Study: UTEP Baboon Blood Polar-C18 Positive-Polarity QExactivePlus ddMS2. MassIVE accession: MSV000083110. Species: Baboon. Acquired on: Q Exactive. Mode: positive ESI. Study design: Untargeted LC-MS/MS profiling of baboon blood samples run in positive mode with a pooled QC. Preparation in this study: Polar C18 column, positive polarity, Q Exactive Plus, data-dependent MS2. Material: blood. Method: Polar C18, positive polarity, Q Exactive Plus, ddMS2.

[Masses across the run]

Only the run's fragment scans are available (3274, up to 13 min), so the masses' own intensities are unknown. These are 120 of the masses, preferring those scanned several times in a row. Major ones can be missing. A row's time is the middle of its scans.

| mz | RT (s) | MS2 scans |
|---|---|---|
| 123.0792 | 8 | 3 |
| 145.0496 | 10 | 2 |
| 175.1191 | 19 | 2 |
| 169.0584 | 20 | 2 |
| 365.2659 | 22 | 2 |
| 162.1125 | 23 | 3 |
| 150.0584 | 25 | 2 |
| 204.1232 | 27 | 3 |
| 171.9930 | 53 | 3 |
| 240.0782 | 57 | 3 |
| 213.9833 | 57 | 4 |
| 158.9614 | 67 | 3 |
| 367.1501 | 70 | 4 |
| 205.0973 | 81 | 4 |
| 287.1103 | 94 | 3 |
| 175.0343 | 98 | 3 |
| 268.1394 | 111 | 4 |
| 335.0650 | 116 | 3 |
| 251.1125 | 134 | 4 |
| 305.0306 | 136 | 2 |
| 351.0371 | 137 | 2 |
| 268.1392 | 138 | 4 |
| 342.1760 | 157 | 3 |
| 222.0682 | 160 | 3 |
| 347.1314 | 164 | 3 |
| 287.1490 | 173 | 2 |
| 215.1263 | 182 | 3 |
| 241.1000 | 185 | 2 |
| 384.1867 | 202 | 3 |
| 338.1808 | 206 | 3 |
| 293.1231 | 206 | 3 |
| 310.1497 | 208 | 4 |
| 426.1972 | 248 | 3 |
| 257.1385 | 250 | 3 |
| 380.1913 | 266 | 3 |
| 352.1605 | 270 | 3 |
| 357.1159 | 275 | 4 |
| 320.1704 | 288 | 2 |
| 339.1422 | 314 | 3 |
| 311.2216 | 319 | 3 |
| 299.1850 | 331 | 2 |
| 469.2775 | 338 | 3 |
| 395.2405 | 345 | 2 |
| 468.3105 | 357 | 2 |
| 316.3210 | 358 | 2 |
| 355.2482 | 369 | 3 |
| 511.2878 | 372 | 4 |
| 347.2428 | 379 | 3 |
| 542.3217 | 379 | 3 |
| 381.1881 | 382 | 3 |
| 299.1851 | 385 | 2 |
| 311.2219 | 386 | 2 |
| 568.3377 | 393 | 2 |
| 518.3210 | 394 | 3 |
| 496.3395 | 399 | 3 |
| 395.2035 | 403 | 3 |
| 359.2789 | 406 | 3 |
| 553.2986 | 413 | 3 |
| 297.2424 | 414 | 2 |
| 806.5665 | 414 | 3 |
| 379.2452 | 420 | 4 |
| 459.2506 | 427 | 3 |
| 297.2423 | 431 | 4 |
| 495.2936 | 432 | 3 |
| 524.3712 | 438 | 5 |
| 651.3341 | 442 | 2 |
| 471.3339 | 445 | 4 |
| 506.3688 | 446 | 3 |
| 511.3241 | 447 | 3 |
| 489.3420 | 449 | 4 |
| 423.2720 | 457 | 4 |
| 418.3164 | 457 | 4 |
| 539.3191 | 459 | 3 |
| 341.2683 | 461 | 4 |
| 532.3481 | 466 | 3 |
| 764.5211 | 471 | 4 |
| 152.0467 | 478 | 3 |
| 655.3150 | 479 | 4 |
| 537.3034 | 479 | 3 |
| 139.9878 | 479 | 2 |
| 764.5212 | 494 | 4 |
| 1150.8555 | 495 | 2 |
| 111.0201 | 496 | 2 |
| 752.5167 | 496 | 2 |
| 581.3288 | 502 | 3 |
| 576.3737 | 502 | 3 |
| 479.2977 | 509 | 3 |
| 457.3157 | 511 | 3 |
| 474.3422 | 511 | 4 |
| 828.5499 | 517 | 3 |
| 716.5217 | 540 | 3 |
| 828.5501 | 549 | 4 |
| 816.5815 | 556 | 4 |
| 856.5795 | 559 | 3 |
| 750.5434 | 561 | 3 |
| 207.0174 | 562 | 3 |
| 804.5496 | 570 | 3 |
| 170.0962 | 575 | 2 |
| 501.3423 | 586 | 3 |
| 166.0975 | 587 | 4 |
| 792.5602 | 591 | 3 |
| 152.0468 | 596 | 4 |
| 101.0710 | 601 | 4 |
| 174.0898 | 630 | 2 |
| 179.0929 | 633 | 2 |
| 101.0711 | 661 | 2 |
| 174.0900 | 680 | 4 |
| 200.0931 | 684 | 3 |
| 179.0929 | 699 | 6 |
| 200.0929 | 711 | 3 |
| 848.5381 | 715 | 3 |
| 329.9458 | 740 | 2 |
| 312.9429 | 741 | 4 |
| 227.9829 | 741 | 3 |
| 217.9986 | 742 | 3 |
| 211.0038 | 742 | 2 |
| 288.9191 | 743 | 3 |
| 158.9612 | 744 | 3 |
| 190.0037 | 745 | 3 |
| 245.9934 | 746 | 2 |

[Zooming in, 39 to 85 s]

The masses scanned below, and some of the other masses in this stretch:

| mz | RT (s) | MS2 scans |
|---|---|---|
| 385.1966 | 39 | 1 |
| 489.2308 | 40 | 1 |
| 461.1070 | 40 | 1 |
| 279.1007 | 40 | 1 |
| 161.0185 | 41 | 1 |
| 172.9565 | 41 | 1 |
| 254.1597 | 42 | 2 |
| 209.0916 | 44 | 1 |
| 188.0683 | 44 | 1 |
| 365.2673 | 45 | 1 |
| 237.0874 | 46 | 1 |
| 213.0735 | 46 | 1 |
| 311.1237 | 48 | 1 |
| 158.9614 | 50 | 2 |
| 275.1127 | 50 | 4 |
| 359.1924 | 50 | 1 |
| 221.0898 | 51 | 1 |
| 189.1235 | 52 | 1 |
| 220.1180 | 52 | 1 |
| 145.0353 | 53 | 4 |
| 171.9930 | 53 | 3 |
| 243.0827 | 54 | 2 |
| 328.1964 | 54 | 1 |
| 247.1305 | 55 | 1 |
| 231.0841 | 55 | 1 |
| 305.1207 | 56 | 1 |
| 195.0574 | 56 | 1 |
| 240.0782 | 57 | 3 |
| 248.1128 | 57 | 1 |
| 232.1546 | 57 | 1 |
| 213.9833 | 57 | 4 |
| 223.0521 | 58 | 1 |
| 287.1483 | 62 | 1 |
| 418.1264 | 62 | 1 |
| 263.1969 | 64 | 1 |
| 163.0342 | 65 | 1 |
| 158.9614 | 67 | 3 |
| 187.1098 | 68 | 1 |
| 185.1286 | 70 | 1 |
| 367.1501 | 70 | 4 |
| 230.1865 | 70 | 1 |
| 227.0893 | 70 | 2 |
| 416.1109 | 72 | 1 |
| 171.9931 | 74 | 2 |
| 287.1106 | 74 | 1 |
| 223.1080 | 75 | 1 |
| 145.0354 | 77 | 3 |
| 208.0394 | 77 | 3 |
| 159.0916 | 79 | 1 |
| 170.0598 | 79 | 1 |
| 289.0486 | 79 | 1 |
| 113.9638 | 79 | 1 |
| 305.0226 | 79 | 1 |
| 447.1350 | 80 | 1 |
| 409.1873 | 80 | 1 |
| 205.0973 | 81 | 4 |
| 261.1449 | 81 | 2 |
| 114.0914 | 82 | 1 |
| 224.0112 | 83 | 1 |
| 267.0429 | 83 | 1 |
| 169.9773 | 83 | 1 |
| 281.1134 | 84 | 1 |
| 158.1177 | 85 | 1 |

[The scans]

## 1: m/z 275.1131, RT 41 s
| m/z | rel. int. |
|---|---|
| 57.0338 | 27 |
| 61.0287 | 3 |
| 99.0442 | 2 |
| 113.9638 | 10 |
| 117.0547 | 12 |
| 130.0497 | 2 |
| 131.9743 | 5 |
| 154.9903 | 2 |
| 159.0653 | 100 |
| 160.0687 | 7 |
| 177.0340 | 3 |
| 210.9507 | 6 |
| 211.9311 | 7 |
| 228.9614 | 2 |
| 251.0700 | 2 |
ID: Formula candidates: C12H19O7+ 0.32. Low-mass fragments fit 159.0653 C7H11O4+, 117.0547 C5H9O3+, 57.0338 C3H5O+.

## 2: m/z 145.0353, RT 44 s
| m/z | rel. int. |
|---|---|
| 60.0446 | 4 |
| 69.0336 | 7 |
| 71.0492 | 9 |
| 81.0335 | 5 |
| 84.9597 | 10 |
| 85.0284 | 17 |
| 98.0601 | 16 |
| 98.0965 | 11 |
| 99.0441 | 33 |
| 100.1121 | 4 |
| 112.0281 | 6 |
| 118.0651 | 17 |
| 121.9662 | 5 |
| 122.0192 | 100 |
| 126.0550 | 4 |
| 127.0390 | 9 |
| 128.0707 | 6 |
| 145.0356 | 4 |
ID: Low-mass fragments fit 99.0441 C5H7O2+, 85.0284 C4H5O2+, 71.0492 C4H7O+, 69.0336 C4H5O+.

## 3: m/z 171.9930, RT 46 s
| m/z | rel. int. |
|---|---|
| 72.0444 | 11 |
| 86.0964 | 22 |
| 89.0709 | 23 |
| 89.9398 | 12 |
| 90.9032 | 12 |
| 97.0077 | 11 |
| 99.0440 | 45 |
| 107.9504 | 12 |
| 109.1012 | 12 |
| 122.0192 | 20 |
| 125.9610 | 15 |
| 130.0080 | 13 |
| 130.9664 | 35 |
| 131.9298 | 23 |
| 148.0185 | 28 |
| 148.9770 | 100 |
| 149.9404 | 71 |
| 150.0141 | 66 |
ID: Likely inorganic or metal-containing ion.

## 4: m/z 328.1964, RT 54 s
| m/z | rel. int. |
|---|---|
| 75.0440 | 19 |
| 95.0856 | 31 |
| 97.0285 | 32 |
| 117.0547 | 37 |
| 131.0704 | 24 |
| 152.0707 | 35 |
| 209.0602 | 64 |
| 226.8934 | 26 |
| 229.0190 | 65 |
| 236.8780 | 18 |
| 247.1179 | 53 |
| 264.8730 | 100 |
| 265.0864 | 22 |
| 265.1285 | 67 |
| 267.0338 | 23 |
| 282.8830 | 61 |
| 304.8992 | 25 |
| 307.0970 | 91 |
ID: Ion formula probably C13H30NO8+. The call may need more than this one scan. Some main peaks are unassigned, so the spectrum may be mixed.

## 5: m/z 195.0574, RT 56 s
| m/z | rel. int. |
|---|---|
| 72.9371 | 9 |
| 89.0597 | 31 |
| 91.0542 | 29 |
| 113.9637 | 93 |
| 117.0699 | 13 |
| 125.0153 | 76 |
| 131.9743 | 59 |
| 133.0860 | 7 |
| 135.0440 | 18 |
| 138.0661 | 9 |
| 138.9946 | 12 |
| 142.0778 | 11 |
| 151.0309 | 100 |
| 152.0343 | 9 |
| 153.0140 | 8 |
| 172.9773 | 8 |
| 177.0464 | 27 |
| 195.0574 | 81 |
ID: Ion formula C11H12ClO+; adduct and structure open. Possibly formed in the source.
Peak assignments:
  91.0542 C7H7+
  117.0699 C9H9+ loss of C2H3ClO
  125.0153 C7H6Cl+ loss of C4H6O
  138.9946 C7H4ClO+ loss of C4H8
  142.0778 C11H10+•
  151.0309 C9H8Cl+ loss of C2H4O
  177.0464 C11H10Cl+ loss of H2O
  195.0574 C11H12ClO+ precursor

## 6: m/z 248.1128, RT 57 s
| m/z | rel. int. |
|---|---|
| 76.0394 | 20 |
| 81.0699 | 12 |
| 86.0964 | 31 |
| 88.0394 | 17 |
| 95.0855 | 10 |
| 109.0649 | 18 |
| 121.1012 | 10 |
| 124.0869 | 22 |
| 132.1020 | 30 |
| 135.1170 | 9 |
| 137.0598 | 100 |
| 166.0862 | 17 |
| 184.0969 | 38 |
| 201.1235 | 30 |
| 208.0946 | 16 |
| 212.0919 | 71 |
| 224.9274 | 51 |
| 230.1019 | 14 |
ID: C10H18NO6+; most likely C10H17NO6 as [M+H]+. No structure assigned. Likely class: Carboxylic acids and derivatives.
Peak assignments:
  76.0394 C2H6NO2+
  81.0699 C6H9+
  86.0964 C5H12N+
  88.0394 C3H6NO2+
  95.0855 C7H11+
  109.0649 C7H9O+
  121.1012 C9H13+
  132.1020 C6H14NO2+
  137.0598 C8H9O2+
  166.0862 C9H12NO2+
  184.0969 C9H14NO3+ loss of CH2O2 + H2O
  212.0919 C10H14NO4+ loss of 2 H2O
  230.1019 C10H16NO5+ loss of H2O
Chance of each structure for C10H17NO6 [M+H]+:
  0.07 O=C(O)CCCCC(O)CC(=O)NCC(=O)O (in silico)
  0.05 O=C(O)CCCC(O)CCC(=O)NCC(=O)O (in silico)
  0.88 none of these

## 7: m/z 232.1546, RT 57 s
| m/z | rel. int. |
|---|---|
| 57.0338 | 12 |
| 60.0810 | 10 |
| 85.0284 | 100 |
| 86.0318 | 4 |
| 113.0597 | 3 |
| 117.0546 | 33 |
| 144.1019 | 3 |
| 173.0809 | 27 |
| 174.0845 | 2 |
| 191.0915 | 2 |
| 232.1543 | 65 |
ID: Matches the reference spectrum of CAR 4:0: C11H21NO4, ion [M+H]+. Belongs to acylcarnitine.
Peak assignments:
  60.0810 C3H10N+
  85.0284 C4H5O2+
  144.1019 C7H14NO2+ loss of C4H8O2
  173.0809 C8H13O4+ loss of C3H9N
  232.1543 C11H22NO4+ precursor

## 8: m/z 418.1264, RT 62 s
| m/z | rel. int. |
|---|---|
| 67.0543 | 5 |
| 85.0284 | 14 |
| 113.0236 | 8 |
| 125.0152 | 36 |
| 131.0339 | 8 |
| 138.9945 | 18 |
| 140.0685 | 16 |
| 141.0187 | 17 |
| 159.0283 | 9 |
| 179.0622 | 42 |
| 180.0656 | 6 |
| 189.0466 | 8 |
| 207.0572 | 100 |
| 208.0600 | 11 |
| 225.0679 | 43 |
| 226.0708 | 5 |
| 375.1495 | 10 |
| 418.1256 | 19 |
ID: C18H25ClNO8+; most likely C18H21ClO8 as [M+NH4]+. No structure assigned. Likely class: Organooxygen compounds.
Peak assignments:
  67.0543 C5H7+
  85.0284 C4H5O2+
  113.0236 C5H5O3+
  125.0152 C7H6Cl+
  131.0339 C5H7O4+
  138.9945 C7H4ClO+
  141.0187 C6H5O4+
  159.0283 C6H7O5+
  179.0622 C11H12Cl+
  189.0466 C12H10Cl+
  207.0572 C12H12ClO+
  225.0679 C12H14ClO2+
  418.1256 C18H25ClNO8+ precursor
Chance of each structure for C18H21ClO8 [M+NH4]+:
  0.18 O=C(O)C1OC(OC2(c3ccccc3Cl)CCCCC2=O)C(O)C(O)C1O (in silico)
  0.82 none of these

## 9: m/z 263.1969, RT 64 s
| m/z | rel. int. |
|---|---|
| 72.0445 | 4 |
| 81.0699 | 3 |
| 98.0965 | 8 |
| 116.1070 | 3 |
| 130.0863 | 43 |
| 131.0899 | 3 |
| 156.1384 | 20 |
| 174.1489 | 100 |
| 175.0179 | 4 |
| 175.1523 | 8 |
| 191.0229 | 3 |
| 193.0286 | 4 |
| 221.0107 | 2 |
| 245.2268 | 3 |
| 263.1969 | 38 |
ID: C12H27N2O4+; most likely C12H26N2O4 as [M+H]+. No structure assigned.
Peak assignments:
  72.0445 C3H6NO+
  98.0965 C6H12N+
  130.0863 C6H12NO2+
  156.1384 C9H18NO+
  174.1489 C9H20NO2+ loss of C3H7NO2
  263.1969 C12H27N2O4+ precursor

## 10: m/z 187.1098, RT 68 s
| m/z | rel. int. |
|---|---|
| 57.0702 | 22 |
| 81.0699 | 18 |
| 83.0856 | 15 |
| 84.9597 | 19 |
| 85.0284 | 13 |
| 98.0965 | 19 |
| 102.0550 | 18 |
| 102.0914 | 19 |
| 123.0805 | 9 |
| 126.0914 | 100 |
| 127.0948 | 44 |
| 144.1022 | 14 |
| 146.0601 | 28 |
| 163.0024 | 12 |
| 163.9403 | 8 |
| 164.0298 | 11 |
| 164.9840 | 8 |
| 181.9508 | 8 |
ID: Low-mass fragments fit 144.1022 C7H14NO2+, 123.0805 C8H11O+, 102.0914 C5H12NO+, 102.0550 C4H8NO2+, 98.0965 C6H12N+, 83.0856 C6H11+, 81.0699 C6H9+, 57.0702 C4H9+.

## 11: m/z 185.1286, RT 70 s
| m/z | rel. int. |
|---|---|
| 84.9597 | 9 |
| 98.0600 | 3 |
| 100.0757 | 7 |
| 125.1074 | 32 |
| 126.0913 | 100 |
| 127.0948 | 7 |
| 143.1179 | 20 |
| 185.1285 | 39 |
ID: C9H17N2O2+; most likely C9H16N2O2 as [M+H]+. No structure assigned.
Peak assignments:
  100.0757 C5H10NO+ loss of C4H7NO
  125.1074 C7H13N2+ loss of C2H4O2
  126.0913 C7H12NO+ loss of C2H5NO
  143.1179 C7H15N2O+ loss of C2H2O
  185.1285 C9H17N2O2+ precursor
Chance of each structure for C9H16N2O2 [M+H]+:
  0.26 N-[3-(2-oxopyrrolidin-1-yl)propyl]acetamide, CC(=O)NCCCN1CCCC1=O
  0.74 none of these

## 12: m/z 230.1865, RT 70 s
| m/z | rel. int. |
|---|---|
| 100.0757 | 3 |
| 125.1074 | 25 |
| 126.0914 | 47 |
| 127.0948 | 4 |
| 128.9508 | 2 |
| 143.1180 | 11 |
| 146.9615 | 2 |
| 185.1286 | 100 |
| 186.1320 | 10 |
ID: Ion formula C11H24N3O2+; adduct and structure open. Likely class: Carboxylic acids and derivatives.
Peak assignments:
  125.1074 C7H13N2+
  126.0914 C7H12NO+
  143.1180 C7H15N2O+ loss of C4H9NO
  185.1286 C9H17N2O2+ loss of C2H7N

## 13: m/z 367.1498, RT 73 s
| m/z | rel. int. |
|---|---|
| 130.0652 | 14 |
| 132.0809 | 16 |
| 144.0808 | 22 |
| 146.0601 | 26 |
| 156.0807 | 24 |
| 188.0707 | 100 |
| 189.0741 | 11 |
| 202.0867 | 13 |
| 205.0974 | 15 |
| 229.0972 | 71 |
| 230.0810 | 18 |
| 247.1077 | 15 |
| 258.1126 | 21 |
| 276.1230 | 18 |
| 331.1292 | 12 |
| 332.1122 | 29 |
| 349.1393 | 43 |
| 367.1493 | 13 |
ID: Tentative: 1-beta-D-Glucopyranosyl-L-tryptophan (C17H22N2O7, [M+H]+), C1(n2cc(CC(N)C(=O)O)c3ccccc32)OC(CO)C(O)C(O)C1O, or a close isomer. Class: Nucleoside and nucleotide analogues.
Peak assignments:
  130.0652 C9H8N+
  132.0809 C9H10N+
  144.0808 C10H10N+
  146.0601 C9H8NO+
  156.0807 C11H10N+
  188.0707 C11H10NO2+
  202.0867 C12H12NO2+
  229.0972 C13H13N2O2+
  230.0810 C13H12NO3+
  258.1126 C15H16NO3+
  276.1230 C15H18NO4+ loss of C2H5NO3
  332.1122 C17H18NO6+ loss of H2O + NH3
  367.1493 C17H23N2O7+ precursor

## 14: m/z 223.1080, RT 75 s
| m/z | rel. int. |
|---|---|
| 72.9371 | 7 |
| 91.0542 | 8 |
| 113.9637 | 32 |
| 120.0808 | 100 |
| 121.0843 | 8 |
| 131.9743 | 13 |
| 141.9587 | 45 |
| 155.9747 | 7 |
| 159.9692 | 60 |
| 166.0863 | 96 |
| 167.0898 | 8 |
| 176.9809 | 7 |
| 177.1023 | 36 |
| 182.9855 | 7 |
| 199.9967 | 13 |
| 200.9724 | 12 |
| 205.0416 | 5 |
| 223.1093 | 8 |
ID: [M+H]+ of C11H14N2O3: Glycyl-phenylalanine, NCC(=O)NC(Cc1ccccc1)C(=O)O, or an isomer much like it. Likely class: Carboxylic acids and derivatives.
Peak assignments:
  91.0542 C7H7+
  120.0808 C8H10N+
  166.0863 C9H12NO2+ loss of C2H3NO
  177.1023 C10H13N2O+ loss of CH2O2
  223.1093 C11H15N2O3+ precursor

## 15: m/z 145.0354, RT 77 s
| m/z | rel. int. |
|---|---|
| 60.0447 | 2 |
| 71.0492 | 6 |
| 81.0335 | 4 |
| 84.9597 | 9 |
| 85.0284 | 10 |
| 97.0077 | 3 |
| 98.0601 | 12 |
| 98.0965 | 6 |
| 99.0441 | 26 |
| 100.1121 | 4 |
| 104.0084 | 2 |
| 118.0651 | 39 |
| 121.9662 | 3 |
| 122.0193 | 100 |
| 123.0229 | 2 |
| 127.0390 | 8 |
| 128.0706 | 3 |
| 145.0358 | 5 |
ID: Low-mass fragments fit 99.0441 C5H7O2+, 85.0284 C4H5O2+, 71.0492 C4H7O+.

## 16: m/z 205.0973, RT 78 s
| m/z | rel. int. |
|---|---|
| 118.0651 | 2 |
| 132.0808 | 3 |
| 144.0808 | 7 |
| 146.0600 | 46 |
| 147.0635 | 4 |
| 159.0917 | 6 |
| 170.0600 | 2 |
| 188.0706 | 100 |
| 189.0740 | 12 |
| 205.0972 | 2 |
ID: Level 2: Tryptophan | C11H12N2O2 | [M+H]+ | [nH]1cc(CC(N)C(=O)O)c2ccccc12 Could also be O=C(O)CNCc1c[nH]c2ccccc12. (Organoheterocyclic compounds / Indoles and derivatives).
Peak assignments:
  118.0651 C8H8N+ loss of C3H5NO2
  132.0808 C9H10N+ loss of C2H3NO2
  144.0808 C10H10N+ loss of CH3NO2
  146.0600 C9H8NO+ loss of C2H5NO
  159.0917 C10H11N2+ loss of CH2O2
  170.0600 C11H8NO+ loss of H2O + NH3
  188.0706 C11H10NO2+ loss of NH3
  205.0972 C11H13N2O2+ precursor

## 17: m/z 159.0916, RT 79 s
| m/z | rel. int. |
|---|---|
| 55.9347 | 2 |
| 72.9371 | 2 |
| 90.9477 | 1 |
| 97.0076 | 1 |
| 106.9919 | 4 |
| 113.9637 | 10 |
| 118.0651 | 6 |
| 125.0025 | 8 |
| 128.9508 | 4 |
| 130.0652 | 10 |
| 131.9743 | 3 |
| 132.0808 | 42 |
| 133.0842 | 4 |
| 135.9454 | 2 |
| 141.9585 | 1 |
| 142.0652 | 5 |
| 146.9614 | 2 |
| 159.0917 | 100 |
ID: Ion formula C10H11N2+; adduct and structure open.
Peak assignments:
  118.0651 C8H8N+ loss of C2H3N
  130.0652 C9H8N+ loss of CH3N
  132.0808 C9H10N+ loss of HCN
  142.0652 C10H8N+ loss of NH3
  159.0917 C10H11N2+ precursor

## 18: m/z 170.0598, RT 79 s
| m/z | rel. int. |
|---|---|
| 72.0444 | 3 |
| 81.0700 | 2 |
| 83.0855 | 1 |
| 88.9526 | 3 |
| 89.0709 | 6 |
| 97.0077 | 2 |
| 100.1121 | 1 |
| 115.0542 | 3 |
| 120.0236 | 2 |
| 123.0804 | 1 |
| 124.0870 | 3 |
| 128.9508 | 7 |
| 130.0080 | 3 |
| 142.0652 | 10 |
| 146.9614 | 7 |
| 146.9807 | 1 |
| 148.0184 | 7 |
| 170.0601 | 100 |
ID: Ion formula probably C11H8NO+. Possibly formed in the source.

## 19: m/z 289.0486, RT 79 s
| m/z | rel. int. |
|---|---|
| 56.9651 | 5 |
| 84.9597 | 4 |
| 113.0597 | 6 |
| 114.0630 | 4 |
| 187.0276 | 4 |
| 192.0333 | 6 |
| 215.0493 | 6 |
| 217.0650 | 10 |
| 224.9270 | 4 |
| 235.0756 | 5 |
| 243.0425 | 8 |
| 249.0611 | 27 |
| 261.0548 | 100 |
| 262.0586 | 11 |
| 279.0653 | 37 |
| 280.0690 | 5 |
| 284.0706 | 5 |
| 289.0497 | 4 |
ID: Mass differences fit CO to 261.0548. Low-mass fragments fit 113.0597 C6H9O2+.

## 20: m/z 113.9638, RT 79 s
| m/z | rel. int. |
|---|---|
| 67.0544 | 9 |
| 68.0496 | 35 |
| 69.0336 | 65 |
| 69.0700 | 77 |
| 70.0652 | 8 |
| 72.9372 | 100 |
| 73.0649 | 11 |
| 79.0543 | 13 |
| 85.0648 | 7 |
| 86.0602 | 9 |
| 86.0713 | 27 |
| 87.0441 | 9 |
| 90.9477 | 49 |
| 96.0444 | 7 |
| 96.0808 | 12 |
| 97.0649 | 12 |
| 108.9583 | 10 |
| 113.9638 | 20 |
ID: Unassigned.

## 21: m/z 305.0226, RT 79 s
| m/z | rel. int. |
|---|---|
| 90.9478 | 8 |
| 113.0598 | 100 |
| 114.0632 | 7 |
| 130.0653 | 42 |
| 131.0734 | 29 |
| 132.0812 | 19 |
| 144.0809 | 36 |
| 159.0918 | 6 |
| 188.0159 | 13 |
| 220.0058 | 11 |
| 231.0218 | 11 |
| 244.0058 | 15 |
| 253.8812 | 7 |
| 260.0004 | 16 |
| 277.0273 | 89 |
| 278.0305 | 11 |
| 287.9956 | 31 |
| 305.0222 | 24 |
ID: Probably not a sample metabolite as such: iron adduct ion, FeC12H13N2O4+.

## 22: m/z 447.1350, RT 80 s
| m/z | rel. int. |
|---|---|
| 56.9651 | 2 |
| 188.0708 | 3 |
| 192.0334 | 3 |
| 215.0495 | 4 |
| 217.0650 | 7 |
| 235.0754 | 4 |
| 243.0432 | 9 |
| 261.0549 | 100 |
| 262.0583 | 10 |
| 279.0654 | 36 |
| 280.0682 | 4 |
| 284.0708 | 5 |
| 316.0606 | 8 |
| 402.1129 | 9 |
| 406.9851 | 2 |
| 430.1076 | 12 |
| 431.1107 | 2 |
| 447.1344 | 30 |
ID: Formula candidates: C25H20FN2O5+ 0.39. Mass differences fit NH3 to 430.1076.

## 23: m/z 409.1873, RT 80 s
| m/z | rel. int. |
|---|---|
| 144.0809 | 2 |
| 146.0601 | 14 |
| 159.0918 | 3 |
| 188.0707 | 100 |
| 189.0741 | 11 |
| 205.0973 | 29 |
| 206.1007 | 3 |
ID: Elutes with scan 16, and together they fit one molecule, C11H12N2O2, as [M+H]+ there and [2M+H]+ here. That would make the ion C22H25N4O4+.
Peak assignments:
  146.0601 C9H8NO+
  188.0707 C11H10NO2+
  205.0973 C11H13N2O2+

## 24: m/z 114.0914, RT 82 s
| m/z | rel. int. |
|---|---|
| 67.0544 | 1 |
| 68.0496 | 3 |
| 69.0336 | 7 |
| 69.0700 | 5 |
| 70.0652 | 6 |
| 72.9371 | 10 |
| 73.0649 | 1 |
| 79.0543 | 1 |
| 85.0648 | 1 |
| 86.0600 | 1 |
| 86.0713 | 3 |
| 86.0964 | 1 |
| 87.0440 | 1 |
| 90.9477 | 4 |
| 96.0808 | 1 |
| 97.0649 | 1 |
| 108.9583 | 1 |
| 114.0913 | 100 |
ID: C6H12NO+; most likely C6H11NO as [M+H]+. No structure assigned.
Peak assignments:
  67.0544 C5H7+ loss of CH5NO
  68.0496 C4H6N+ loss of C2H6O
  69.0336 C4H5O+ loss of C2H7N
  69.0700 C5H9+ loss of CH3NO
  70.0652 C4H8N+ loss of C2H4O
  73.0649 C4H9O+ loss of C2H3N
  79.0543 C6H7+ loss of H2O + NH3
  85.0648 C5H9O+ loss of CH3N
  86.0600 C4H8NO+ loss of C2H4
  86.0964 C5H12N+ loss of CO
  96.0808 C6H10N+ loss of H2O
  97.0649 C6H9O+ loss of NH3
  114.0913 C6H12NO+ precursor
Chance of each structure:
  0.19 Caprolactam, OC1=NCCCCC1 as [M+H]+
  0.15 Aminocaproic acid, NCCCCCC(=O)O as [M+H-H2O]+
  0.66 none of these

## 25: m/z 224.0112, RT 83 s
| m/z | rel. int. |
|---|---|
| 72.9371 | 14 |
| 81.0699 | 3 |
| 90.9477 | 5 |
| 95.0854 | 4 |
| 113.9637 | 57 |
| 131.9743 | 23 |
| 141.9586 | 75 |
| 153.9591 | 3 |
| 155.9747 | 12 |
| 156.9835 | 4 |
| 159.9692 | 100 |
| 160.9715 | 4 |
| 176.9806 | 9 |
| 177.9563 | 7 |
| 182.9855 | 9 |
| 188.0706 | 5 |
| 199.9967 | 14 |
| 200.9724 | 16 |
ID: Likely inorganic or metal-containing ion.

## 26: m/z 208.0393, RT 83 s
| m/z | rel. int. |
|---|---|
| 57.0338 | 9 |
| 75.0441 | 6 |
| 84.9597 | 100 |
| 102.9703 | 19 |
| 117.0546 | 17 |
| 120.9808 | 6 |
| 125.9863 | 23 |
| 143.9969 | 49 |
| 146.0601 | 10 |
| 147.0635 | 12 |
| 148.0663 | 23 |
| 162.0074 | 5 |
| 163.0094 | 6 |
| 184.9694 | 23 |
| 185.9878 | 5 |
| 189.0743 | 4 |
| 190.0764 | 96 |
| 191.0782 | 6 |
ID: Low-mass fragments fit 117.0546 C5H9O3+, 75.0441 C3H7O2+, 57.0338 C3H5O+.

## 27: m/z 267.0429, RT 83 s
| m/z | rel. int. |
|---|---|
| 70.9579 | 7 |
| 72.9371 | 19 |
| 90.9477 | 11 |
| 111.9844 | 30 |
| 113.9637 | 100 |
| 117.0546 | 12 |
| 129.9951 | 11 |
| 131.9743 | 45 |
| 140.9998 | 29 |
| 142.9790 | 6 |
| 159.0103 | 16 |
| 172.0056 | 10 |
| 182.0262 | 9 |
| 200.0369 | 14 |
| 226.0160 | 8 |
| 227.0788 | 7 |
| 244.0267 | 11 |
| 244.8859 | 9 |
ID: Probably not a sample metabolite as such: iron adduct ion, FeC10H15N2O3+.

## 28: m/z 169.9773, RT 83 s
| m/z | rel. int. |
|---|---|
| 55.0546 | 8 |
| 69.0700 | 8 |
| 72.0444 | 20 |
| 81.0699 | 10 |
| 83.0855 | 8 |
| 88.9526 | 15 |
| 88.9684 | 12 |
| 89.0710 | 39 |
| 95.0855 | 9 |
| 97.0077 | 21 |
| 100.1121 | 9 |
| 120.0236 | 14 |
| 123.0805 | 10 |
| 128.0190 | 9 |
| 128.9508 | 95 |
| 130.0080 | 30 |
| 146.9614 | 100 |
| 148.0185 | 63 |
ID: Likely inorganic or metal-containing ion. A better scan would help confirm this.

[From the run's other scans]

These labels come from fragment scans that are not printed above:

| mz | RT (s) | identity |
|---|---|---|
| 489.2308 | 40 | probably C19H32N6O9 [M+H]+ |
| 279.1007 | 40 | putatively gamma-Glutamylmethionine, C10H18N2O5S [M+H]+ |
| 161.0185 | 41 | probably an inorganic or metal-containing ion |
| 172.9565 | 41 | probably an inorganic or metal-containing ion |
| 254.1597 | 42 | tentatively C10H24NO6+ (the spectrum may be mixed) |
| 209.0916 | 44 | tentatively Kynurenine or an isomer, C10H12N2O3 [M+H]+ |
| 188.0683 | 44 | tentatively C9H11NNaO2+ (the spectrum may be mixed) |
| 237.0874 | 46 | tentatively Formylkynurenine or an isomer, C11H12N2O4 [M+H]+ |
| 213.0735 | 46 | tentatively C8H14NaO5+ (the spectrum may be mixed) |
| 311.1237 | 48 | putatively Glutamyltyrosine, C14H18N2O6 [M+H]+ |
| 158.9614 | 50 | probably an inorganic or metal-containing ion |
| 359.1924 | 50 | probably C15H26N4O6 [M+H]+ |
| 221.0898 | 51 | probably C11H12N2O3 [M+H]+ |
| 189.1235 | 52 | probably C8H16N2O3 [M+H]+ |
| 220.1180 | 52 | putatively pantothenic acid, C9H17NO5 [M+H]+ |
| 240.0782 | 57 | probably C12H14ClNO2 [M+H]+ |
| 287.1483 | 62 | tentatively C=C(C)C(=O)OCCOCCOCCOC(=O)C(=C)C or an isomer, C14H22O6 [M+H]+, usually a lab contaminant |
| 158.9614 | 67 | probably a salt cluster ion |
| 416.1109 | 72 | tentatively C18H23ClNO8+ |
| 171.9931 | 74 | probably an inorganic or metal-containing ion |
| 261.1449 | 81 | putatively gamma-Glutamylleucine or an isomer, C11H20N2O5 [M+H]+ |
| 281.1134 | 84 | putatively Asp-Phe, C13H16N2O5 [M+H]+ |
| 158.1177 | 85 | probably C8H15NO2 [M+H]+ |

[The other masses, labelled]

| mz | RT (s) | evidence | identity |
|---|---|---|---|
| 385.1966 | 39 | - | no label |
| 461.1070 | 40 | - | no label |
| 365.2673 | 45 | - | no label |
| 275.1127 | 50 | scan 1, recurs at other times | no label (perhaps background, or a peak's tail) |
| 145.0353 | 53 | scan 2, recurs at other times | no label (perhaps background, or a peak's tail) |
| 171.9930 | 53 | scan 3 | probably an inorganic or metal-containing ion |
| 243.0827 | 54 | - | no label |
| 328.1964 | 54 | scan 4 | tentatively C13H30NO8+ (the spectrum may be mixed) |
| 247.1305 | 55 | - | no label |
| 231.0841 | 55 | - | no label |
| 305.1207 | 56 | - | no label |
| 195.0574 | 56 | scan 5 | probably C11H12ClO+ |
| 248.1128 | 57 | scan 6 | probably C10H17NO6 [M+H]+ |
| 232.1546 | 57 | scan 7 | putatively CAR 4:0, C11H21NO4 [M+H]+ |
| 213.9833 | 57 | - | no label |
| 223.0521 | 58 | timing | probably [M+H-NH3]+ of the molecule that gives 240.0782 (C12H14ClNO2) |
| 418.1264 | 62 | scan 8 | probably C18H21ClO8 [M+NH4]+ |
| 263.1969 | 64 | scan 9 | probably C12H26N2O4 [M+H]+ |
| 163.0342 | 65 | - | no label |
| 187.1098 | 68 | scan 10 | no label |
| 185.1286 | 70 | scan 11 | probably C9H16N2O2 [M+H]+ |
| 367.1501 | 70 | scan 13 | tentatively 1-beta-D-Glucopyranosyl-L-tryptophan or an isomer, C17H22N2O7 [M+H]+ |
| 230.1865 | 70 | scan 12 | C11H24N3O2+ |
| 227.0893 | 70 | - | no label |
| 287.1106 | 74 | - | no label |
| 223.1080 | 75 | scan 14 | Glycyl-phenylalanine or an isomer, C11H14N2O3 [M+H]+ |
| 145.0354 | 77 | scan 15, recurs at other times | no label (perhaps background, or a peak's tail) |
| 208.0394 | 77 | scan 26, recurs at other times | no label (perhaps background, or a peak's tail) |
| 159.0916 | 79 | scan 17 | C10H11N2+ |
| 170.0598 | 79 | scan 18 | tentatively C11H8NO+ |
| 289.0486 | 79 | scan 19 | no label |
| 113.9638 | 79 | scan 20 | no label |
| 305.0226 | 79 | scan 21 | probably an iron adduct ion |
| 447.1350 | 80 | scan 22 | no label |
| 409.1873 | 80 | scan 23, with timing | probably [2M+H]+ of the molecule that gives 205.0973 (putatively Tryptophan or an isomer) |
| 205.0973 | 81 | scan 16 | putatively Tryptophan or an isomer, C11H12N2O2 [M+H]+ |
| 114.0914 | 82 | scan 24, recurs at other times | probably C6H11NO [M+H]+ (perhaps background, or a peak's tail) |
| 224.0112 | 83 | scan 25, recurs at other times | probably an inorganic or metal-containing ion (perhaps background, or a peak's tail) |
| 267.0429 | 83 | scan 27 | probably an iron adduct ion |
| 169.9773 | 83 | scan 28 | probably an inorganic or metal-containing ion |

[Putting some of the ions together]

- At 57 s, 2 masses probably come from one molecule, C12H14ClNO2: 240.0782 [M+H]+ and 223.0521 [M+H-NH3]+.
- At 81 s, 2 masses probably come from one molecule, putatively Tryptophan or an isomer (C11H12N2O2): 205.0973 [M+H]+ and 409.1873 [2M+H]+.